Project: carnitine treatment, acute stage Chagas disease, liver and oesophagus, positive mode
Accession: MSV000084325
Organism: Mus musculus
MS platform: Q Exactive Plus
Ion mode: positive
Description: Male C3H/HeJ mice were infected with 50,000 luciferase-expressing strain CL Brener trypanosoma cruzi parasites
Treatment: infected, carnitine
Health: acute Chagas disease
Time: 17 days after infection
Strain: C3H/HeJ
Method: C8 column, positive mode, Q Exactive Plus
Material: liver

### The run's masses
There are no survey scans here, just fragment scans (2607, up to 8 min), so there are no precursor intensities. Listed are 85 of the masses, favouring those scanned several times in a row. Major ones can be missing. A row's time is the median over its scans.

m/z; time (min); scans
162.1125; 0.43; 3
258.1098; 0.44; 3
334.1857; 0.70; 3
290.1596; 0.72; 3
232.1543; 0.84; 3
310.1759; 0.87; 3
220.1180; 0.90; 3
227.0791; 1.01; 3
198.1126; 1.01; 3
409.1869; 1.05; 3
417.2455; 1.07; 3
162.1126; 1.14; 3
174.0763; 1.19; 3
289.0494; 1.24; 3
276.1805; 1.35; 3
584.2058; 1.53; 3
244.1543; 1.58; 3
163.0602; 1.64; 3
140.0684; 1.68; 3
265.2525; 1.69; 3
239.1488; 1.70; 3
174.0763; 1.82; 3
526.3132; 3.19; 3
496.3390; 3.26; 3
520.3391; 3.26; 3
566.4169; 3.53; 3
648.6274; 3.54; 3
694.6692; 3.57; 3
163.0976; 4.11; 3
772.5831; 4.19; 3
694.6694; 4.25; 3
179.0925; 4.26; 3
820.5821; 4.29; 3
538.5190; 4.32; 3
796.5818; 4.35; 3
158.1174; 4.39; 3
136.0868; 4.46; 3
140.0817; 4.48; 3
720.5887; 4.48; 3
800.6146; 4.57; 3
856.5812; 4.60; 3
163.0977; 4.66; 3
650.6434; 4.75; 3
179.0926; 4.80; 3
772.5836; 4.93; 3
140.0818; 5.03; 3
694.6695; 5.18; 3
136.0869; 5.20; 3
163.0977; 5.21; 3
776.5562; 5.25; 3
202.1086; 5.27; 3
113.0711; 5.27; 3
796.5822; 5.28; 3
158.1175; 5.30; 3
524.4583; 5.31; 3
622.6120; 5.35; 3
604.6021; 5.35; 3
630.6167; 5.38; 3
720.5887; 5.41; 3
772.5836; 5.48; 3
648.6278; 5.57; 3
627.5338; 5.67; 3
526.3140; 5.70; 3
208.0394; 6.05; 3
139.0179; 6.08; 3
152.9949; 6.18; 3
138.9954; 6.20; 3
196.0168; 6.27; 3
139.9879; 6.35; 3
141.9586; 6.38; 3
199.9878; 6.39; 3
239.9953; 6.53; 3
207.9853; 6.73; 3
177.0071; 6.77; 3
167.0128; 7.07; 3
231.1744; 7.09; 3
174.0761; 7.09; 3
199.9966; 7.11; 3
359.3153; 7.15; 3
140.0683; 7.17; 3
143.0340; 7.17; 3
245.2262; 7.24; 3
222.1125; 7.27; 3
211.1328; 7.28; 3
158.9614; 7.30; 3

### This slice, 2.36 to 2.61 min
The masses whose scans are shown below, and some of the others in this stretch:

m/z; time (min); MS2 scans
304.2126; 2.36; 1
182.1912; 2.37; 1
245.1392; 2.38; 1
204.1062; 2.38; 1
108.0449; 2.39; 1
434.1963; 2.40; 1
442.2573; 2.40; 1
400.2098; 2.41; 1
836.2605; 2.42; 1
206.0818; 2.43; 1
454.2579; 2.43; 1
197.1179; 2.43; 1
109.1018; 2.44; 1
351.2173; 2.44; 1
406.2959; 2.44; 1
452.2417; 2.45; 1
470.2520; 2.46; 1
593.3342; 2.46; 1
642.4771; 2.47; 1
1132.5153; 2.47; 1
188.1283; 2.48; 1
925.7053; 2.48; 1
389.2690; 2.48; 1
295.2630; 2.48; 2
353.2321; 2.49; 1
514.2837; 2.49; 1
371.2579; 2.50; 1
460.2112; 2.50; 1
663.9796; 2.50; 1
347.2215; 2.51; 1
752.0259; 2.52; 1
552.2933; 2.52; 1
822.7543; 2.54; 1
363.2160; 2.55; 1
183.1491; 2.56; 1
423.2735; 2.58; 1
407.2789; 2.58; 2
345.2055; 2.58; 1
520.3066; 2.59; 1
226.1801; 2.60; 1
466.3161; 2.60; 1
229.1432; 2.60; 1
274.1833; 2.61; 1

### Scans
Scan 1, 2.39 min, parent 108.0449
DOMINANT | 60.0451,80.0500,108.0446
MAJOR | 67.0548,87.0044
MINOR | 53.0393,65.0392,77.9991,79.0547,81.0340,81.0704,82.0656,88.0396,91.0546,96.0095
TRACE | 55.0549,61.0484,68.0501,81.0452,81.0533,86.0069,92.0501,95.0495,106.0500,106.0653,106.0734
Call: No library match. Formula: undetermined. Losses from the precursor: HF to 88.0396, HCN to 81.0340, CO to 80.0500. By mass alone: 88.0396 C3H6NO2+, 81.0340 C5H5O+, 80.0500 C5H6N+, 65.0392 C5H5+, 53.0393 C4H5+.

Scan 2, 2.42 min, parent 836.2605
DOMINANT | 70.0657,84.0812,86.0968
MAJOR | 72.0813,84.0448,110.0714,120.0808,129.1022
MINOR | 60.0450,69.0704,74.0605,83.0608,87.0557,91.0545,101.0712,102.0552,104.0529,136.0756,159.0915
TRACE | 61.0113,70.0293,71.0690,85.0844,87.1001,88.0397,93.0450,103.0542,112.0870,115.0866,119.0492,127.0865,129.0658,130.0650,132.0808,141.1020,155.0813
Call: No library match. Formula: undetermined. By mass alone: 159.0915 C10H11N2+, 120.0808 C8H10N+, 110.0714 C5H8N3+, 102.0552 C4H8NO2+, 101.0712 C4H9N2O+, 91.0545 C7H7+, 87.0557 C3H7N2O+, 86.0968 C5H12N+, 84.0812 C5H10N+, 84.0448 C4H6NO+, 83.0608 C4H7N2+, 74.0605 C3H8NO+, 72.0813 C4H10N+, 70.0657 C4H8N+, 69.0704 C5H9+, 60.0450 C2H6NO+. Often a marker: 120.0808 (phenylalanine immonium), 110.0714 (histidine immonium), 86.0968 (leucine or isoleucine immonium); isomers are possible.

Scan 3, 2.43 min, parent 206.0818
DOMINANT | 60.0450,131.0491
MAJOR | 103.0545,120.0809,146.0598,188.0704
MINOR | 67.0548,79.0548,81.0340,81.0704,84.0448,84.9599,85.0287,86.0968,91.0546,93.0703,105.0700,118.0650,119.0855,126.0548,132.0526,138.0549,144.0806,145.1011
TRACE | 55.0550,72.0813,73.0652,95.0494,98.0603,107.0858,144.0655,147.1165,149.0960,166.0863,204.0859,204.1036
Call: Ion C11H12NO3+, likely [M+H]+ of C11H11NO3; structure open.
Annotated peaks: m/z 55.0550 C4H7+ | m/z 60.0450 C2H6NO+ | m/z 67.0548 C5H7+ | m/z 79.0548 C6H7+ | m/z 81.0340 C5H5O+ | m/z 81.0704 C6H9+ | m/z 84.0448 C4H6NO+ | m/z 85.0287 C4H5O2+ | m/z 91.0546 C7H7+ | m/z 93.0703 C7H9+ | m/z 95.0494 C6H7O+ | m/z 103.0545 C8H7+ | m/z 105.0700 C8H9+ | m/z 107.0858 C8H11+ loss of C3HNO3 | m/z 118.0650 C8H8N+ loss of C3H4O3 | m/z 119.0855 C9H11+ loss of C2HNO3 | m/z 120.0809 C8H10N+ loss of C3H2O3 | m/z 126.0548 C6H8NO2+ loss of C5H4O | m/z 131.0491 C9H7O+ loss of C2H5NO2 | m/z 138.0549 C7H8NO2+ loss of C4H4O | m/z 144.0806 C10H10N+ loss of CH2O3 | m/z 146.0598 C9H8NO+ loss of C2H4O2 | m/z 188.0704 C11H10NO2+ loss of H2O
Ranked candidates for C11H11NO3 [M+H]+: N-Cinnamoylglycine, O=C(O)CNC(=O)C=Cc1ccccc1 17% | none of these 83%

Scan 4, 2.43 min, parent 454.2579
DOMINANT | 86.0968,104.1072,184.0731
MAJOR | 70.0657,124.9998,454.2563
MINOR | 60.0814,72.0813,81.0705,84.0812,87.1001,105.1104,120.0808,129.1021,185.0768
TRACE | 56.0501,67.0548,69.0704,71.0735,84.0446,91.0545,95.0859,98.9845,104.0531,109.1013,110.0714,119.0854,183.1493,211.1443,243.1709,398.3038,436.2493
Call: Ion C20H41NO8P+, likely [M+H]+ of C20H40NO8P; structure open. Likely class: Glycerophospholipids.
Annotated peaks: m/z 56.0501 C3H6N+ | m/z 60.0814 C3H10N+ | m/z 70.0657 C4H8N+ | m/z 72.0813 C4H10N+ | m/z 81.0705 C6H9+ | m/z 84.0446 C4H6NO+ | m/z 84.0812 C5H10N+ | m/z 86.0968 C5H12N+ | m/z 104.1072 C5H14NO+ | m/z 120.0808 C8H10N+ | m/z 124.9998 C2H6O4P+ | m/z 184.0731 C5H15NO4P+ | m/z 454.2563 precursor

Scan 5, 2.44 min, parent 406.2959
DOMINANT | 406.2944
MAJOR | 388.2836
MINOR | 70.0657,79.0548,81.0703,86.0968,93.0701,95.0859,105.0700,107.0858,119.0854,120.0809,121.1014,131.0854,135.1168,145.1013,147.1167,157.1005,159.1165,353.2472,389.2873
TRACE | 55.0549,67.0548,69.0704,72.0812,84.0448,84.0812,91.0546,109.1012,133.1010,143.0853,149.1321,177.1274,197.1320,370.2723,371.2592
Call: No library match. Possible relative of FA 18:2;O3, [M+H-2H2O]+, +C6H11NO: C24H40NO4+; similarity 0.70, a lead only. Formula candidates: C24H40NO4+ 0.90. Under C24H40NO4+: peaks explained: 388.2836 C24H38NO3+, 371.2592 C24H35O3+, 353.2472 C24H33O2+, 197.1320 C15H17+, 177.1274 C12H17O+, 159.1165 C12H15+, 157.1005 C12H13+, 149.1321 C11H17+, 147.1167 C11H15+, 145.1013 C11H13+, 143.0853 C11H11+, 135.1168 C10H15+, 133.1010 C10H13+, 131.0854 C10H11+, 121.1014 C9H13+, 120.0809 C8H10N+, 119.0854 C9H11+, 109.1012 C8H13+, 107.0858 C8H11+, 105.0700 C8H9+, 95.0859 C7H11+, 93.0701 C7H9+, 91.0546 C7H7+, 86.0968 C5H12N+, 84.0812 C5H10N+, 84.0448 C4H6NO+, 81.0703 C6H9+, 79.0548 C6H7+, 72.0812 C4H10N+, 70.0657 C4H8N+, 69.0704 C5H9+, 67.0548 C5H7+, 55.0549 C4H7+.

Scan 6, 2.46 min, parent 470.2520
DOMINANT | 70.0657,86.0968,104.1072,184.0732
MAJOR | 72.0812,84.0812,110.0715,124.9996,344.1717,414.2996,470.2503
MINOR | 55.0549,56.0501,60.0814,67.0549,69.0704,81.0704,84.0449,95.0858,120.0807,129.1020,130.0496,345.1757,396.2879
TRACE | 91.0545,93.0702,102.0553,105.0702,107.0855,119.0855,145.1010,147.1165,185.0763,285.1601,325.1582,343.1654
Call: Ion formula probably C20H41NO9P+. This spectrum alone may not be enough to confirm it.
Annotated peaks: m/z 55.0549 C4H7+ | m/z 56.0501 C3H6N+ | m/z 60.0814 C3H10N+ | m/z 67.0549 C5H7+ | m/z 69.0704 C5H9+ | m/z 70.0657 C4H8N+ | m/z 72.0812 C4H10N+ | m/z 81.0704 C6H9+ | m/z 84.0449 C4H6NO+ | m/z 84.0812 C5H10N+ | m/z 86.0968 C5H12N+ | m/z 93.0702 C7H9+ | m/z 95.0858 C7H11+ | m/z 102.0553 C4H8NO2+ | m/z 104.1072 C5H14NO+ | m/z 105.0702 C8H9+ | m/z 120.0807 C8H10N+ | m/z 124.9996 C2H6O4P+ | m/z 130.0496 C5H8NO3+ | m/z 145.1010 C11H13+ | m/z 184.0732 C5H15NO4P+ | m/z 325.1582 C17H26O4P+ | m/z 470.2503 precursor

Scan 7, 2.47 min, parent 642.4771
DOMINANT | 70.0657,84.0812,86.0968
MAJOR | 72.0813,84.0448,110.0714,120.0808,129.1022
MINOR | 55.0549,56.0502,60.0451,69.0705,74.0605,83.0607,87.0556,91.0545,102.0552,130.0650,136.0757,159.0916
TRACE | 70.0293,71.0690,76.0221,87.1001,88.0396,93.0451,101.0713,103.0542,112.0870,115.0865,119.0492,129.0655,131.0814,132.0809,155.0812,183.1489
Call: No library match. Formula: undetermined. By mass alone: 159.0916 C10H11N2+, 130.0650 C9H8N+, 120.0808 C8H10N+, 110.0714 C5H8N3+, 102.0552 C4H8NO2+, 91.0545 C7H7+, 87.0556 C3H7N2O+, 86.0968 C5H12N+, 84.0812 C5H10N+, 84.0448 C4H6NO+, 83.0607 C4H7N2+, 74.0605 C3H8NO+, 72.0813 C4H10N+, 70.0657 C4H8N+, 69.0705 C5H9+, 60.0451 C2H6NO+, 56.0502 C3H6N+, 55.0549 C4H7+. Often a marker: 120.0808 (phenylalanine immonium), 110.0714 (histidine immonium), 84.0812 (lysine or pipecolate immonium); isomers are possible.

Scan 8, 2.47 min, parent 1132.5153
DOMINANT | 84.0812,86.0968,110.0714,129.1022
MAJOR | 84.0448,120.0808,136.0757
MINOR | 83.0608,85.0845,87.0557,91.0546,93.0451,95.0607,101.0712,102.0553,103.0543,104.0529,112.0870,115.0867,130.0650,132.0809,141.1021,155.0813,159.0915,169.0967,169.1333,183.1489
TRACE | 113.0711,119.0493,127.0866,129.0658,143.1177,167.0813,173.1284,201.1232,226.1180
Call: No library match. Formula: undetermined. By mass alone: 159.0915 C10H11N2+, 132.0809 C9H10N+, 130.0650 C9H8N+, 120.0808 C8H10N+, 115.0867 C5H11N2O+, 112.0870 C5H10N3+, 110.0714 C5H8N3+, 103.0543 C8H7+, 102.0553 C4H8NO2+, 101.0712 C4H9N2O+, 95.0607 C5H7N2+, 93.0451 C5H5N2+, 91.0546 C7H7+, 87.0557 C3H7N2O+, 86.0968 C5H12N+, 84.0812 C5H10N+, 84.0448 C4H6NO+, 83.0608 C4H7N2+. Often a marker: 120.0808 (phenylalanine immonium), 110.0714 (histidine immonium), 86.0968 (leucine or isoleucine immonium); isomers are possible.

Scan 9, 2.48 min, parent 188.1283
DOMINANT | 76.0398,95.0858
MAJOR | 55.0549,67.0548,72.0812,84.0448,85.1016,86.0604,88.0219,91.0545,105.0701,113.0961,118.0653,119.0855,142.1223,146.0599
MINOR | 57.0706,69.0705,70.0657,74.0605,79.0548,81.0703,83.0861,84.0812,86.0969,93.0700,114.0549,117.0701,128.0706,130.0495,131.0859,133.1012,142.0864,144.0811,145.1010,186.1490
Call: Ion C9H18NO3+, likely [M+H]+ of C9H17NO3; structure open.
Annotated peaks: m/z 55.0549 C4H7+ | m/z 57.0706 C4H9+ | m/z 67.0548 C5H7+ | m/z 69.0705 C5H9+ | m/z 70.0657 C4H8N+ | m/z 72.0812 C4H10N+ | m/z 74.0605 C3H8NO+ | m/z 76.0398 C2H6NO2+ | m/z 79.0548 C6H7+ | m/z 81.0703 C6H9+ | m/z 83.0861 C6H11+ | m/z 84.0448 C4H6NO+ | m/z 84.0812 C5H10N+ | m/z 85.1016 C6H13+ | m/z 86.0604 C4H8NO+ | m/z 86.0969 C5H12N+ | m/z 91.0545 C7H7+ | m/z 93.0700 C7H9+ | m/z 95.0858 C7H11+ loss of C2H7NO3 | m/z 105.0701 C8H9+ | m/z 113.0961 C7H13O+ loss of C2H5NO2 | m/z 114.0549 C5H8NO2+ loss of C4H10O | m/z 117.0701 C9H9+ | m/z 118.0653 C8H8N+ | m/z 128.0706 C6H10NO2+ loss of C3H8O | m/z 130.0495 C5H8NO3+ loss of C4H10 | m/z 142.0864 C7H12NO2+ loss of C2H6O | m/z 142.1223 C8H16NO+ loss of CH2O2

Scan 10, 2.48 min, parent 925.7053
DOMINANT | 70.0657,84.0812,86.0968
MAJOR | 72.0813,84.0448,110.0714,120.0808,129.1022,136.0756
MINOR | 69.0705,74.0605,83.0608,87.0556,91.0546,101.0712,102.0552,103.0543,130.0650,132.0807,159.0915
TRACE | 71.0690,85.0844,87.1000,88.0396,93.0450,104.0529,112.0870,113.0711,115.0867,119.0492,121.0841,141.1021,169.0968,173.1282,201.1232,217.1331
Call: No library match. Formula: undetermined. By mass alone: 159.0915 C10H11N2+, 132.0807 C9H10N+, 130.0650 C9H8N+, 120.0808 C8H10N+, 110.0714 C5H8N3+, 103.0543 C8H7+, 102.0552 C4H8NO2+, 101.0712 C4H9N2O+, 91.0546 C7H7+, 87.0556 C3H7N2O+, 86.0968 C5H12N+, 84.0812 C5H10N+, 84.0448 C4H6NO+, 83.0608 C4H7N2+, 74.0605 C3H8NO+, 72.0813 C4H10N+, 70.0657 C4H8N+, 69.0705 C5H9+. Often a marker: 120.0808 (phenylalanine immonium), 110.0714 (histidine immonium), 86.0968 (leucine or isoleucine immonium); isomers are possible.

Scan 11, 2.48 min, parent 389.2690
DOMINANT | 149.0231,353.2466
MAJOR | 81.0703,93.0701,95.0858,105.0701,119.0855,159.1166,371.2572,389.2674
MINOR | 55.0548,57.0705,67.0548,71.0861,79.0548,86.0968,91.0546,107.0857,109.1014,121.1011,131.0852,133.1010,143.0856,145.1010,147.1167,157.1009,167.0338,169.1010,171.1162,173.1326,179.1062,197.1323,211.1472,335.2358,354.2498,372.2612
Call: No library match. Formula: undetermined. By mass alone: 173.1326 C13H17+, 169.1010 C13H13+, 159.1166 C12H15+, 157.1009 C12H13+, 147.1167 C11H15+, 145.1010 C11H13+, 143.0856 C11H11+, 133.1010 C10H13+, 131.0852 C10H11+, 121.1011 C9H13+, 119.0855 C9H11+, 109.1014 C8H13+, 107.0857 C8H11+, 105.0701 C8H9+, 95.0858 C7H11+, 93.0701 C7H9+, 91.0546 C7H7+, 86.0968 C5H12N+, 81.0703 C6H9+, 79.0548 C6H7+, 71.0861 C5H11+, 67.0548 C5H7+, 57.0705 C4H9+, 55.0548 C4H7+. Often a marker: 91.0546 (benzyl or tropylium); isomers are possible.

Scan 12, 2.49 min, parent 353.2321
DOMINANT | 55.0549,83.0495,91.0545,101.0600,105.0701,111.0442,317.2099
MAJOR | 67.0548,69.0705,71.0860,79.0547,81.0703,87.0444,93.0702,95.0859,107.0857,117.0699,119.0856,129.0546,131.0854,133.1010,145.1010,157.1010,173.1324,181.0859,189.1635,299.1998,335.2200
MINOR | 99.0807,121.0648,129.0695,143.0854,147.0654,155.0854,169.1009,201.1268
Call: Ion formula C20H33O5+; adduct and structure open.
Annotated peaks: m/z 55.0549 C4H7+ | m/z 67.0548 C5H7+ | m/z 69.0705 C5H9+ | m/z 71.0860 C5H11+ | m/z 79.0547 C6H7+ | m/z 81.0703 C6H9+ | m/z 83.0495 C5H7O+ | m/z 87.0444 C4H7O2+ | m/z 91.0545 C7H7+ | m/z 93.0702 C7H9+ | m/z 95.0859 C7H11+ | m/z 99.0807 C6H11O+ | m/z 101.0600 C5H9O2+ | m/z 105.0701 C8H9+ | m/z 107.0857 C8H11+ | m/z 111.0442 C6H7O2+ | m/z 117.0699 C9H9+ | m/z 119.0856 C9H11+ | m/z 121.0648 C8H9O+ | m/z 129.0546 C6H9O3+ | m/z 129.0695 C10H9+ | m/z 131.0854 C10H11+ | m/z 133.1010 C10H13+ | m/z 143.0854 C11H11+ | m/z 145.1010 C11H13+ | m/z 147.0654 C6H11O4+ | m/z 155.0854 C12H11+ | m/z 157.1010 C12H13+ | m/z 169.1009 C13H13+ | m/z 173.1324 C13H17+ | m/z 181.0859 C10H13O3+ | m/z 189.1635 C14H21+ | m/z 299.1998 C20H27O2+ loss of 3 H2O

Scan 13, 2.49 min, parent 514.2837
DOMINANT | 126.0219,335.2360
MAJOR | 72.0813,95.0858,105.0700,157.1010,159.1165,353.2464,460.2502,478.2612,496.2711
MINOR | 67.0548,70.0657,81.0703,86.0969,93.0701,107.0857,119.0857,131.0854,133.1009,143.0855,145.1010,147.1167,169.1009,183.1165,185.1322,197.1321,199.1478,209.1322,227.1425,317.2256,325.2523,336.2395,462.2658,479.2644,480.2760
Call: Ion C26H44NO7S+, likely [M+H]+ of C26H43NO7S; structure open. Likely class: Steroids and steroid derivatives.
Annotated peaks: m/z 67.0548 C5H7+ | m/z 70.0657 C4H8N+ | m/z 72.0813 C4H10N+ | m/z 81.0703 C6H9+ | m/z 86.0969 C5H12N+ | m/z 93.0701 C7H9+ | m/z 95.0858 C7H11+ | m/z 105.0700 C8H9+ | m/z 107.0857 C8H11+ | m/z 119.0857 C9H11+ | m/z 126.0219 C2H8NO3S+ | m/z 131.0854 C10H11+ | m/z 133.1009 C10H13+ | m/z 143.0855 C11H11+ | m/z 145.1010 C11H13+ | m/z 147.1167 C11H15+ | m/z 157.1010 C12H13+ | m/z 159.1165 C12H15+ | m/z 169.1009 C13H13+ | m/z 183.1165 C14H15+ | m/z 185.1322 C14H17+ | m/z 197.1321 C15H17+ | m/z 199.1478 C15H19+ | m/z 209.1322 C16H17+ | m/z 227.1425 C16H19O+ | m/z 317.2256 C24H29+ | m/z 325.2523 C23H33O+ | m/z 335.2360 C24H31O+ | m/z 353.2464 C24H33O2+ | m/z 478.2612 C26H40NO5S+ loss of 2 H2O | m/z 496.2711 C26H42NO6S+ loss of H2O
Ranked candidates for C26H43NO7S [M+H]+: 7-oxo-taurodeoxycholate, CC(CCC(=O)NCCS(=O)(=O)O)C1CCC2C3C(=O)CC4CC(O)CCC4(C)C3CC(O)C12C 7% | CC(CCC(=O)NCCS(=O)(=O)O)C1CCC2C3C(=O)C(O)C4CC(O)CCC4(C)C3CCC12C (in silico) 6% | none of these 87%

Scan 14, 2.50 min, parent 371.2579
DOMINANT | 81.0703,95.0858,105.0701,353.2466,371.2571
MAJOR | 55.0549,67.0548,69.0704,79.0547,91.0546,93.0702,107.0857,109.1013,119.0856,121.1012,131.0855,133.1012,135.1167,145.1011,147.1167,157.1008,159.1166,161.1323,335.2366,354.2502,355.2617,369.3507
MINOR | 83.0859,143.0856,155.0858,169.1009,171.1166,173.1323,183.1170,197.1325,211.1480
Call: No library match. Formula: undetermined. By mass alone: 173.1323 C13H17+, 171.1166 C13H15+, 169.1009 C13H13+, 161.1323 C12H17+, 159.1166 C12H15+, 157.1008 C12H13+, 155.0858 C12H11+, 147.1167 C11H15+, 145.1011 C11H13+, 143.0856 C11H11+, 135.1167 C10H15+, 133.1012 C10H13+, 131.0855 C10H11+, 121.1012 C9H13+, 119.0856 C9H11+, 109.1013 C8H13+, 107.0857 C8H11+, 105.0701 C8H9+, 95.0858 C7H11+, 93.0702 C7H9+, 91.0546 C7H7+, 83.0859 C6H11+, 81.0703 C6H9+, 79.0547 C6H7+, 69.0704 C5H9+, 67.0548 C5H7+, 55.0549 C4H7+. Often a marker: 91.0546 (benzyl or tropylium); isomers are possible.

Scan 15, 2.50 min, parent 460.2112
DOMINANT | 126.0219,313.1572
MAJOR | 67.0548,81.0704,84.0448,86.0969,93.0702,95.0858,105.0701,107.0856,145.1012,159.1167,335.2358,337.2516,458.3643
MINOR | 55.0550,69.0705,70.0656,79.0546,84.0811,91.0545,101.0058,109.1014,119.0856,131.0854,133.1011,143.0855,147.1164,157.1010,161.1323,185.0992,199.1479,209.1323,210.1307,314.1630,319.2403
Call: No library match. Formula: undetermined. By mass alone: 161.1323 C12H17+, 159.1167 C12H15+, 157.1010 C12H13+, 147.1164 C11H15+, 145.1012 C11H13+, 143.0855 C11H11+, 133.1011 C10H13+, 131.0854 C10H11+, 119.0856 C9H11+, 109.1014 C8H13+, 107.0856 C8H11+, 105.0701 C8H9+, 95.0858 C7H11+, 93.0702 C7H9+, 91.0545 C7H7+, 86.0969 C5H12N+, 84.0811 C5H10N+, 84.0448 C4H6NO+, 81.0704 C6H9+, 79.0546 C6H7+, 70.0656 C4H8N+, 69.0705 C5H9+, 67.0548 C5H7+, 55.0550 C4H7+. Often a marker: 91.0545 (benzyl or tropylium), 86.0969 (leucine or isoleucine immonium), 84.0811 (lysine or pipecolate immonium); isomers are possible.

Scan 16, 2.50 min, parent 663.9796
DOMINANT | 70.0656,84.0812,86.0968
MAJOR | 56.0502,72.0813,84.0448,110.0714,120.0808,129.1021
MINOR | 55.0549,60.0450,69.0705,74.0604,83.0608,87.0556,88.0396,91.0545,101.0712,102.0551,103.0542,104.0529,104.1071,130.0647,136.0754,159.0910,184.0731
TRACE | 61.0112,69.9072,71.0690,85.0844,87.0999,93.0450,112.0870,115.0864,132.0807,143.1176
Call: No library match. Formula: undetermined. By mass alone: 130.0647 C9H8N+, 120.0808 C8H10N+, 110.0714 C5H8N3+, 104.1071 C5H14NO+, 103.0542 C8H7+, 102.0551 C4H8NO2+, 101.0712 C4H9N2O+, 91.0545 C7H7+, 88.0396 C3H6NO2+, 87.0556 C3H7N2O+, 86.0968 C5H12N+, 84.0812 C5H10N+, 84.0448 C4H6NO+, 83.0608 C4H7N2+, 74.0604 C3H8NO+, 72.0813 C4H10N+, 70.0656 C4H8N+, 69.0705 C5H9+, 60.0450 C2H6NO+, 56.0502 C3H6N+, 55.0549 C4H7+. Often a marker: 120.0808 (phenylalanine immonium), 110.0714 (histidine immonium), 84.0812 (lysine or pipecolate immonium); isomers are possible.

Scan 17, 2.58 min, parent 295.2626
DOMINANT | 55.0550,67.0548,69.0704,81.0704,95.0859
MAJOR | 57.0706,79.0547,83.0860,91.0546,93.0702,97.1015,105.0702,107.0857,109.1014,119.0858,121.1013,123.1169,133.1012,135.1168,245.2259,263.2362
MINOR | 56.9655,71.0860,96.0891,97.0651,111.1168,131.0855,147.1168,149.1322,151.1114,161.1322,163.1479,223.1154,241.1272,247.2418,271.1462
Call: Ion formula C19H35O2+; adduct and structure open. Likely class: Fatty Acyls.
Annotated peaks: m/z 55.0550 C4H7+ | m/z 57.0706 C4H9+ | m/z 67.0548 C5H7+ | m/z 69.0704 C5H9+ | m/z 71.0860 C5H11+ | m/z 79.0547 C6H7+ | m/z 81.0704 C6H9+ | m/z 83.0860 C6H11+ | m/z 91.0546 C7H7+ | m/z 93.0702 C7H9+ | m/z 95.0859 C7H11+ | m/z 97.0651 C6H9O+ | m/z 97.1015 C7H13+ | m/z 105.0702 C8H9+ | m/z 107.0857 C8H11+ | m/z 109.1014 C8H13+ | m/z 111.1168 C8H15+ | m/z 119.0858 C9H11+ | m/z 121.1013 C9H13+ | m/z 123.1169 C9H15+ | m/z 131.0855 C10H11+ | m/z 133.1012 C10H13+ | m/z 135.1168 C10H15+ | m/z 147.1168 C11H15+ | m/z 149.1322 C11H17+ | m/z 151.1114 C10H15O+ | m/z 161.1322 C12H17+ | m/z 163.1479 C12H19+ | m/z 245.2259 C18H29+ | m/z 247.2418 C18H31+ loss of CH4O2 | m/z 263.2362 C18H31O+ loss of CH4O

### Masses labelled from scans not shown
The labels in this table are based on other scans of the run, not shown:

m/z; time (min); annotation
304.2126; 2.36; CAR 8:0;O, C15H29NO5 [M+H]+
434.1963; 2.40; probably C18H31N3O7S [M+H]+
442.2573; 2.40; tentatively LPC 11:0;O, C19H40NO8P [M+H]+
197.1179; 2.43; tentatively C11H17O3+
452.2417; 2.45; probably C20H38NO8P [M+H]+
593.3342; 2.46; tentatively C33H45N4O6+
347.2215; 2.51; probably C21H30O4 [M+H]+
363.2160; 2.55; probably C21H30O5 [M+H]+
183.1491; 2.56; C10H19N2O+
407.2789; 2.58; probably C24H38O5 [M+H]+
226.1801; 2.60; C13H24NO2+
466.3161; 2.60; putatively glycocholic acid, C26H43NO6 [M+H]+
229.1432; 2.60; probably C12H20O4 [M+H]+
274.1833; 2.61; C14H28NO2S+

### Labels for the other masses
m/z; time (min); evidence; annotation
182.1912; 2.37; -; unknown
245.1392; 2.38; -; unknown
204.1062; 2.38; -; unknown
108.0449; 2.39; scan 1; unknown
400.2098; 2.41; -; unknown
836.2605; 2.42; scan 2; unknown
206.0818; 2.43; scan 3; probably C11H11NO3 [M+H]+
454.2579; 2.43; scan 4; probably C20H40NO8P [M+H]+
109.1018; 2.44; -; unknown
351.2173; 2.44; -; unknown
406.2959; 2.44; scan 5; unknown
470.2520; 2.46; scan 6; tentatively C20H41NO9P+
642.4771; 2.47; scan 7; unknown
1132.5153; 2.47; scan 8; unknown
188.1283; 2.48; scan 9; probably C9H17NO3 [M+H]+
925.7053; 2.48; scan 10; unknown
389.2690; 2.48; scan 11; unknown
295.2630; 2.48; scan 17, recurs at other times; C19H35O2+ (perhaps background, or a peak's tail)
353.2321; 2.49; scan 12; C20H33O5+
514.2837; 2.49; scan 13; probably C26H43NO7S [M+H]+
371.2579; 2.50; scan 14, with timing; probably [M+H-2H2O]+ of the molecule that gives 407.2789 (C24H38O5)
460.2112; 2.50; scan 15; unknown
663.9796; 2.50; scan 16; unknown
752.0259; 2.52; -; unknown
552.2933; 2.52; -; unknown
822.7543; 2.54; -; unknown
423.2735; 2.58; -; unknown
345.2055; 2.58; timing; probably [M+H-H2O]+ of the molecule that gives 363.2160 (C21H30O5)
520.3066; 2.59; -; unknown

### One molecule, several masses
- At 2.55 min, 2 masses probably come from one molecule, C21H30O5: 363.2160 [M+H]+ and 345.2055 [M+H-H2O]+.
- At 2.58 min, 2 masses probably come from one molecule, C24H38O5: 407.2789 [M+H]+ and 371.2579 [M+H-2H2O]+.